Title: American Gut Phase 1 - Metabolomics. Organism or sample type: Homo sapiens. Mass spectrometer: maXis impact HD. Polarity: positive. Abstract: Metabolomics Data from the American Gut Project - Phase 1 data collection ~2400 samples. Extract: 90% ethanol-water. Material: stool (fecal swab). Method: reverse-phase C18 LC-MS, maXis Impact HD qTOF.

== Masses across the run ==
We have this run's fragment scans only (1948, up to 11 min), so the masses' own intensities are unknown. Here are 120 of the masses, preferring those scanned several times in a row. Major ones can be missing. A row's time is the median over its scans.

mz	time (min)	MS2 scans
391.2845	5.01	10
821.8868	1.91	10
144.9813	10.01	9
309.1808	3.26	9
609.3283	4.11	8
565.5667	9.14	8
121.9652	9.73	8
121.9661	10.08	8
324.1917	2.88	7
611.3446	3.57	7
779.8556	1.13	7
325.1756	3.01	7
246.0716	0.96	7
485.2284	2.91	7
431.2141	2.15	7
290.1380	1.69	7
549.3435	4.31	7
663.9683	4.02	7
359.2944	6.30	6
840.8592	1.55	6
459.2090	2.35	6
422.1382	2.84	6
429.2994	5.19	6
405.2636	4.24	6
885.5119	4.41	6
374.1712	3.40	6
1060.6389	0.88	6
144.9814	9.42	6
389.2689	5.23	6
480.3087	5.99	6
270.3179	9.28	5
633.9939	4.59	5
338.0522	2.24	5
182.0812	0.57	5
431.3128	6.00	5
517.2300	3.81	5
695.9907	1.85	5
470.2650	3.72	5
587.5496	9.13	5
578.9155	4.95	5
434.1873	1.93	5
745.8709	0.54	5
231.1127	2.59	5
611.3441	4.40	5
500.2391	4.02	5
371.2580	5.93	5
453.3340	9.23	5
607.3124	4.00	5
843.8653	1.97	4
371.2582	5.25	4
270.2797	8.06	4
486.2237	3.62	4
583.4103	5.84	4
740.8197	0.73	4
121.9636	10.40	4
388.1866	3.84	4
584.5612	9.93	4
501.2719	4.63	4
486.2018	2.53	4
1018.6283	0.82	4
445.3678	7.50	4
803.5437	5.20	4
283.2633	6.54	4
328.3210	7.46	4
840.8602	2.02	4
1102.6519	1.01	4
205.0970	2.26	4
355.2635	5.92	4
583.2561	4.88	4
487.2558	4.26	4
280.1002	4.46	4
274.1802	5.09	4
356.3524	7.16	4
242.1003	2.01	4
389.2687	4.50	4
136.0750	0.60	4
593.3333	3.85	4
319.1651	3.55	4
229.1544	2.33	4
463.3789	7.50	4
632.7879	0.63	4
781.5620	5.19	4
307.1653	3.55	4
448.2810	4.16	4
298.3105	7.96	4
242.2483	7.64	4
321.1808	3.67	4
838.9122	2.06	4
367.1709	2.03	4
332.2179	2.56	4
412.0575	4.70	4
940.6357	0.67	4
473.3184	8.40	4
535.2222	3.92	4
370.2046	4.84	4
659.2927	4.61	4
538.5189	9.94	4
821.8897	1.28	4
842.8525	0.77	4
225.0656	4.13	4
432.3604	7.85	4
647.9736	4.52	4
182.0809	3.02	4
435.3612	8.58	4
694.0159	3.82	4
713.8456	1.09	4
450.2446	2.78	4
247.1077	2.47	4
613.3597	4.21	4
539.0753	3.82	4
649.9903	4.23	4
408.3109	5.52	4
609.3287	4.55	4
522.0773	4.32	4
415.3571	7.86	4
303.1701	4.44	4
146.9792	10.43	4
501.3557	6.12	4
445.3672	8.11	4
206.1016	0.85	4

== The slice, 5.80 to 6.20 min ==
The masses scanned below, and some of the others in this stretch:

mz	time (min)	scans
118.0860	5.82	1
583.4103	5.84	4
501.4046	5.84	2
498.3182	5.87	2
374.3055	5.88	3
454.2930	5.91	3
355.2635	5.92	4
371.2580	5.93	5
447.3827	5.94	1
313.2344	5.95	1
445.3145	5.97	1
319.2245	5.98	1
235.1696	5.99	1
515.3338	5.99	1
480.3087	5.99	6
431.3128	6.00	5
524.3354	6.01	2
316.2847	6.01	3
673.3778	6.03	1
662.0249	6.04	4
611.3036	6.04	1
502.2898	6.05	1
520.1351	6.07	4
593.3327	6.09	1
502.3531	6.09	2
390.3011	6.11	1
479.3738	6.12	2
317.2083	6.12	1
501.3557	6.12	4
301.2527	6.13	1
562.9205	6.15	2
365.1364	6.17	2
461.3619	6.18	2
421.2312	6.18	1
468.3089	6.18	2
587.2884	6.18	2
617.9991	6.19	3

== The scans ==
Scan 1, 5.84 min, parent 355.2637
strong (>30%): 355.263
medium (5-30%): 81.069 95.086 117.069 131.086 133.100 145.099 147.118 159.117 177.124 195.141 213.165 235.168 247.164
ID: The ion is C24H35O2+.

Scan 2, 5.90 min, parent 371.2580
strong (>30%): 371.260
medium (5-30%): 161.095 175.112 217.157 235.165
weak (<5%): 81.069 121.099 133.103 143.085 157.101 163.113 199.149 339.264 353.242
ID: Small ions: 157.101 C12H13+, 143.085 C11H11+, 81.069 C6H9+.

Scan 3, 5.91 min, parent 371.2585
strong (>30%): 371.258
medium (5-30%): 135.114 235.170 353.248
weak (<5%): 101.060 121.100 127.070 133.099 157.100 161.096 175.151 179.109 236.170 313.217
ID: The ion is C24H35O3+. This scan alone may not settle the call.

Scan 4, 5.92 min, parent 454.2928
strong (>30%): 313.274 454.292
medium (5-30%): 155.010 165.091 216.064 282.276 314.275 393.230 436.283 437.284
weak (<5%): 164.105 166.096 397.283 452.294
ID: Fragments are those of a lysophosphatidylethanolamine. Mass fits LPE 16:0, C21H44NO7P, as [M+H]+. Branching and the place of the chain on the backbone are not determined.
Peak assignments: 155.010 C3H8O5P+ | 165.091 C10H13O2+ | 313.274 C19H37O3+ (C2H8NO4P lost) | 436.283 C21H43NO6P+ (H2O lost) | 454.292 C21H45NO7P+ precursor

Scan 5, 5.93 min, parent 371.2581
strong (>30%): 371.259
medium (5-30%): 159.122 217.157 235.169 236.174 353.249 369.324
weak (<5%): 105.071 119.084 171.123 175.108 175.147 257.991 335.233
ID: The ion is C24H35O3+.

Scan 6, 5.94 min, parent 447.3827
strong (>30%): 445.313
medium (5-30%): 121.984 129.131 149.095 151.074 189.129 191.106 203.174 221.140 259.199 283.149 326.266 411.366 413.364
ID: Best ion formula, uncertain: C29H51O3+. Much of the strong signal is not assigned to this ion.

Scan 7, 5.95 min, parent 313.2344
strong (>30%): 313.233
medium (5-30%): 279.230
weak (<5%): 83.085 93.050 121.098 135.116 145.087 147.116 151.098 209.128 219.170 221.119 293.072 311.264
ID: Best ion formula, uncertain: C16H34NaO4+. Another ion of the same compound would help confirm this.

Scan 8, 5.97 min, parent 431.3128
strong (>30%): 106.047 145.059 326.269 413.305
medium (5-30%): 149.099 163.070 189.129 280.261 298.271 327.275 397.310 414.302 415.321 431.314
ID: Best ion formula, uncertain: C22H43N2O6+. This scan alone may not settle the call.

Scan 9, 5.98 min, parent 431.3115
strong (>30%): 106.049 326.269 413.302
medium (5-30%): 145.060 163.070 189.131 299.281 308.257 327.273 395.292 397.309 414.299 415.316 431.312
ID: C22H43N2O6+; most likely C22H42N2O6 as [M+H]+. No structure assigned. Estimated probability 0.96. Likely class: Carboxylic acids and derivatives.
Peak assignments: 106.049 C3H8NO3+ | 145.060 C5H9N2O3+ | 163.070 C5H11N2O4+ | 308.257 C19H34NO2+ (C3H9NO4 lost) | 326.269 C19H36NO3+ (C3H7NO3 lost) | 413.302 C22H41N2O5+ (H2O lost) | 431.312 C22H43N2O6+ precursor
Possible structures for C22H42N2O6 [M+H]+ (probability): N-3-hydroxy-13-methyl-hexadecanoyl glycyl-serine, CC(C)CCCCCCCCCCCC(O)CC(=O)NCC(=O)NC(CO)C(=O)O (46%) | CCCCCCCCCCCCCCC(O)CC(=O)NCC(=O)NC(CO)C(=O)O (in silico) (4%) | none of these (50%)

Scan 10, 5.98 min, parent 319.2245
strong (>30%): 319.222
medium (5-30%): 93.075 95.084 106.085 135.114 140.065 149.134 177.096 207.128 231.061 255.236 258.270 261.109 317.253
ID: The ion is C18H32NaO3+. This scan alone may not settle the call.

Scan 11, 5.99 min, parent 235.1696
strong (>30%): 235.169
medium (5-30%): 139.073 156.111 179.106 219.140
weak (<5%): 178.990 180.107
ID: The ion is C15H23O2+. This scan alone may not settle the call.

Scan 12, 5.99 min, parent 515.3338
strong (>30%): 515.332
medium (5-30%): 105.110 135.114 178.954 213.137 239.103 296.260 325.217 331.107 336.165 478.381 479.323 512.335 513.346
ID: Best ion formula, uncertain: C29H48NaO6+. This scan alone may not settle the call.

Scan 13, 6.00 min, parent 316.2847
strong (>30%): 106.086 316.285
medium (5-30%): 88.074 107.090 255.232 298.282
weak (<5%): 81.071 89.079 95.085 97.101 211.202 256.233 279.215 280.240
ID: Likely N-[2-(2-hydroxyethoxy)ethyl]tetradecanamide, CCCCCCCCCCCCCC(=O)NCCOCCO or a close isomer (C18H37NO3, [M+H]+). Estimated probability 0.74. Likely class: Fatty Acyls. This scan alone may not settle the call.
Peak assignments: 97.101 C7H13+ | 106.086 C4H12NO2+ | 255.232 C16H31O2+ (C2H7NO lost) | 316.285 C18H38NO3+ precursor

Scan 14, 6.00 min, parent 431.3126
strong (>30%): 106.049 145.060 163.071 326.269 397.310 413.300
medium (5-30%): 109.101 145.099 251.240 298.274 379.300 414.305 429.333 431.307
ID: Best ion formula, uncertain: C22H43N2O6+. This scan alone may not settle the call. Estimated probability 0.75.
Peak assignments: 106.049 C3H8NO3+ | 109.101 C8H13+ | 145.060 C5H9N2O3+ | 163.071 C5H11N2O4+ | 298.274 C18H36NO2+ (C4H7NO4 lost) | 326.269 C19H36NO3+ (C3H7NO3 lost) | 413.300 C22H41N2O5+ (H2O lost) | 431.307 C22H43N2O6+ precursor

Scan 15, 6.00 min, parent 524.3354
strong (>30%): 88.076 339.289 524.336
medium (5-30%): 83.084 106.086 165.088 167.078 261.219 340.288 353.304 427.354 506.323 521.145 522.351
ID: Precursor loses H2O to 506.323. Small ions: 106.086 C4H12NO2+, 88.076 C4H10NO+.

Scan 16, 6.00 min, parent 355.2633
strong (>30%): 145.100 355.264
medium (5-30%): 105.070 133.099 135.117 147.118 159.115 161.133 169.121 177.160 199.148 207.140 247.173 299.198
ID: Small ions: 145.100 C11H13+, 135.117 C10H15+, 105.070 C8H9+.

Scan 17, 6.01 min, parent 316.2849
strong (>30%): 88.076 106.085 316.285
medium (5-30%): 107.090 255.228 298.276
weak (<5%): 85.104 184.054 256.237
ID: Likely N-[2-(2-hydroxyethoxy)ethyl]tetradecanamide, CCCCCCCCCCCCCC(=O)NCCOCCO or a close isomer (C18H37NO3, [M+H]+). Estimated probability 0.74. Likely class: Fatty Acyls. This scan alone may not settle the call.
Peak assignments: 88.076 C4H10NO+ | 106.085 C4H12NO2+ | 316.285 C18H38NO3+ precursor

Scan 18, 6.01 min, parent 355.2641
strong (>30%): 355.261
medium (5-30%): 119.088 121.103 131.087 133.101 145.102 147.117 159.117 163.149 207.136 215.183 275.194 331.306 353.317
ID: The ion is C24H35O2+. This scan alone may not settle the call.

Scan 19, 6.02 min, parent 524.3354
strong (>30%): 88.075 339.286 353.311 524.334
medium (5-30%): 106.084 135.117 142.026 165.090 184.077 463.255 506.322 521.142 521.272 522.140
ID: Best ion formula, uncertain: C25H51NO8P+. This scan alone may not settle the call.

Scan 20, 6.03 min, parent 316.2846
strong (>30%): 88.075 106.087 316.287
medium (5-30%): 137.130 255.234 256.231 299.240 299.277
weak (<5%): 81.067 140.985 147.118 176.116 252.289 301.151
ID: Tentative formulas, best first: C18H38NO3+ 0.57. If right, neutral C18H37NO3, [M+H]+. Assuming C18H38NO3+: assigned product ions: 106.087 C4H12NO2+, 88.075 C4H10NO+.

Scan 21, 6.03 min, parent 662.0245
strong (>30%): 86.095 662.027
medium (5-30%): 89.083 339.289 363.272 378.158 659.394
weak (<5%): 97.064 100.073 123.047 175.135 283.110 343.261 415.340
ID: Unknown.

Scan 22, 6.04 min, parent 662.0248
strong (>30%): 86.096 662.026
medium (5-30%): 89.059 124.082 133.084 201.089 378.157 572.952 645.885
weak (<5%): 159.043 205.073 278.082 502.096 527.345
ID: Small ions: 89.059 C4H9O2+, 86.096 C5H12N+.

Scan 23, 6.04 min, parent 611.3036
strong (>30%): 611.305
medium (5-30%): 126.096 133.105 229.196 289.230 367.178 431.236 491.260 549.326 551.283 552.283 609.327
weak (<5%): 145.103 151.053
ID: Best ion formula, uncertain: C29H48NaO12+. This scan alone may not settle the call.

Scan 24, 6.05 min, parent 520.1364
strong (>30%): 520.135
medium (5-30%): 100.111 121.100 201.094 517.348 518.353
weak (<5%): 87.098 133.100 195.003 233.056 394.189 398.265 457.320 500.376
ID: Small ions: 133.100 C10H13+, 100.111 C6H14N+.

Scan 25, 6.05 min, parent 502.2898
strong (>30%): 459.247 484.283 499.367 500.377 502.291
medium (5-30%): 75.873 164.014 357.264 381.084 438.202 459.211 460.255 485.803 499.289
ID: Best ion formula, uncertain: C23H46NNaO7P+.

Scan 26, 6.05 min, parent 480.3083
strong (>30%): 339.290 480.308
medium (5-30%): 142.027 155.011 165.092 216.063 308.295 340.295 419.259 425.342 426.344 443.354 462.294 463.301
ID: Lipid: LPE 18:1 (C23H46NO7P, [M+H]+).
Peak assignments: 142.027 C2H9NO4P+ | 165.092 C10H13O2+ | 216.063 C5H15NO6P+ | 308.295 C20H38NO+ (C3H9O6P lost) | 462.294 C23H45NO6P+ (H2O lost) | 480.308 C23H47NO7P+ precursor

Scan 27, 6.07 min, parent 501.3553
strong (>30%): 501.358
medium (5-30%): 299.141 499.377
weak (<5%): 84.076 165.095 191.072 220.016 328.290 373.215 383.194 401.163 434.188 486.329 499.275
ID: Not annotated.

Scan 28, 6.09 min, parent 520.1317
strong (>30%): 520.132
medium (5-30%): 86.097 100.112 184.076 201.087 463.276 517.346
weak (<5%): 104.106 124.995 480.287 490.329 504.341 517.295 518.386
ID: Small ions: 100.112 C6H14N+, 86.097 C5H12N+.

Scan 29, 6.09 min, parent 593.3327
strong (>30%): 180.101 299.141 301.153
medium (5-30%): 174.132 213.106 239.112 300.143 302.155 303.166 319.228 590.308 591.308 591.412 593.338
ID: Best ion formula, uncertain: C33H45N4O6+. Estimated probability 0.86. Likely class: Tetrapyrroles and derivatives.
Peak assignments: 180.101 C10H14NO2+ | 299.141 C22H19O+ | 301.153 C17H21N2O3+ | 303.166 C12H23N4O5+ | 319.228 C23H29N+• | 593.338 C33H45N4O6+ precursor
Possible structures for C33H44N4O6 [M+H]+ (probability): Urobilinogen, CCC1=C(C)C(Cc2[nH]c(Cc3[nH]c(CC4NC(=O)C(C)=C4CC)c(C)c3CCC(=O)O)c(CCC(=O)O)c2C)NC1=O (47%) | none of these (53%)

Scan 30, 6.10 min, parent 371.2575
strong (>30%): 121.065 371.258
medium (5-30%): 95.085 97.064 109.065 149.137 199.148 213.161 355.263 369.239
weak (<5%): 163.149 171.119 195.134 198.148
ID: The ion is C24H35O3+. Estimated probability 0.96.
Peak assignments: 95.085 C7H11+ | 97.064 C6H9O+ | 109.065 C7H9O+ | 121.065 C8H9O+ | 163.149 C12H19+ | 199.148 C15H19+ (C9H16O3 lost) | 371.258 C24H35O3+ precursor

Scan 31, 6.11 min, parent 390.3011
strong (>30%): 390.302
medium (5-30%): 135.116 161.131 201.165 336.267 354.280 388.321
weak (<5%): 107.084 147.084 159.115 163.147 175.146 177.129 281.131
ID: Best ion formula, uncertain: C24H40NO3+.

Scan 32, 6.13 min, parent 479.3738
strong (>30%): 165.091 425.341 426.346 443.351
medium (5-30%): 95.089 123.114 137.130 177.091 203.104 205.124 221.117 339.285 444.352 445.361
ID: Best ion formula, uncertain: C29H51O5+. This scan alone may not settle the call. Estimated probability 0.90.
Peak assignments: 165.091 C10H13O2+ | 177.091 C11H13O2+ | 221.117 C13H17O3+ | 425.341 C29H45O2+ (3 H2O lost) | 443.351 C29H47O3+ (2 H2O lost)

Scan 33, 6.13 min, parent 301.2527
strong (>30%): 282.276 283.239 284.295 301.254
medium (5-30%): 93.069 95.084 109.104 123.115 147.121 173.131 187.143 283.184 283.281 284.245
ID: Best ion formula, uncertain: C21H33O+. Much of the strong signal is not assigned to this ion.

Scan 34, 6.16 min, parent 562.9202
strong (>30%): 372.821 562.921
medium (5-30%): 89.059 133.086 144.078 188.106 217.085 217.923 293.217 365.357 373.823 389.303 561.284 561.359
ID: Small ions: 133.086 C6H13O3+, 89.059 C4H9O2+.

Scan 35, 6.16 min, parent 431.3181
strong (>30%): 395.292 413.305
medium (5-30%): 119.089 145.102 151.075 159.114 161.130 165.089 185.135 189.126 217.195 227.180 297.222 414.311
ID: Precursor loses H2O to 413.305.

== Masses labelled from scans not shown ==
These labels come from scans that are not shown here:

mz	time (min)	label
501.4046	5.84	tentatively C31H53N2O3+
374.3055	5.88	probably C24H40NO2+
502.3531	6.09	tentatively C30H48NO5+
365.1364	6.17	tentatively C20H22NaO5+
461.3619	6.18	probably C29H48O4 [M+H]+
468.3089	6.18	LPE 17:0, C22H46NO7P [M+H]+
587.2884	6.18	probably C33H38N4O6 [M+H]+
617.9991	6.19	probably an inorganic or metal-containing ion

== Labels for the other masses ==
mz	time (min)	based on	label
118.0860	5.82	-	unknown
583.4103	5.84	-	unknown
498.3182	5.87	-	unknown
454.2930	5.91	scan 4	LPE 16:0, C21H44NO7P [M+H]+
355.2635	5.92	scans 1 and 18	probably C24H35O2+
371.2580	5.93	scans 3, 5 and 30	probably C24H35O3+
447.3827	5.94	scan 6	tentatively C29H51O3+ (the spectrum may be mixed)
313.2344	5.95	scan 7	tentatively C16H34NaO4+
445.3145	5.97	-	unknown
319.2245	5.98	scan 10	probably C18H32NaO3+
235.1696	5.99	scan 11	probably C15H23O2+
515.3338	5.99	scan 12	tentatively C29H48NaO6+
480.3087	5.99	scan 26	LPE 18:1, C23H46NO7P [M+H]+
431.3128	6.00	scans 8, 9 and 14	probably C22H42N2O6 [M+H]+
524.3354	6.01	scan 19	tentatively C25H51NO8P+
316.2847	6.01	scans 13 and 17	likely N-[2-(2-hydroxyethoxy)ethyl]tetradecanamide or an isomer, C18H37NO3 [M+H]+, usually a lab contaminant
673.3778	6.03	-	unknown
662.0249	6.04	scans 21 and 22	unknown
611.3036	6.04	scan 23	tentatively C29H48NaO12+
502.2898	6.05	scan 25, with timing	probably [M+Na]+ of the molecule that gives 480.3087 (LPE 18:1)
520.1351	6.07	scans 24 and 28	unknown
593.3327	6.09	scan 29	tentatively C33H45N4O6+
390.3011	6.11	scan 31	tentatively C24H40NO3+
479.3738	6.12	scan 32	tentatively C29H51O5+
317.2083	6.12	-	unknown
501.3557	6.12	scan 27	unknown
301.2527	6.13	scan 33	tentatively C21H33O+ (the spectrum may be mixed)
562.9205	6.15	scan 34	unknown
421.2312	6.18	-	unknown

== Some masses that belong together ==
- At 5.99 min, 2 masses probably come from one molecule, LPE 18:1 (C23H46NO7P): 480.3087 [M+H]+ and 502.2898 [M+Na]+.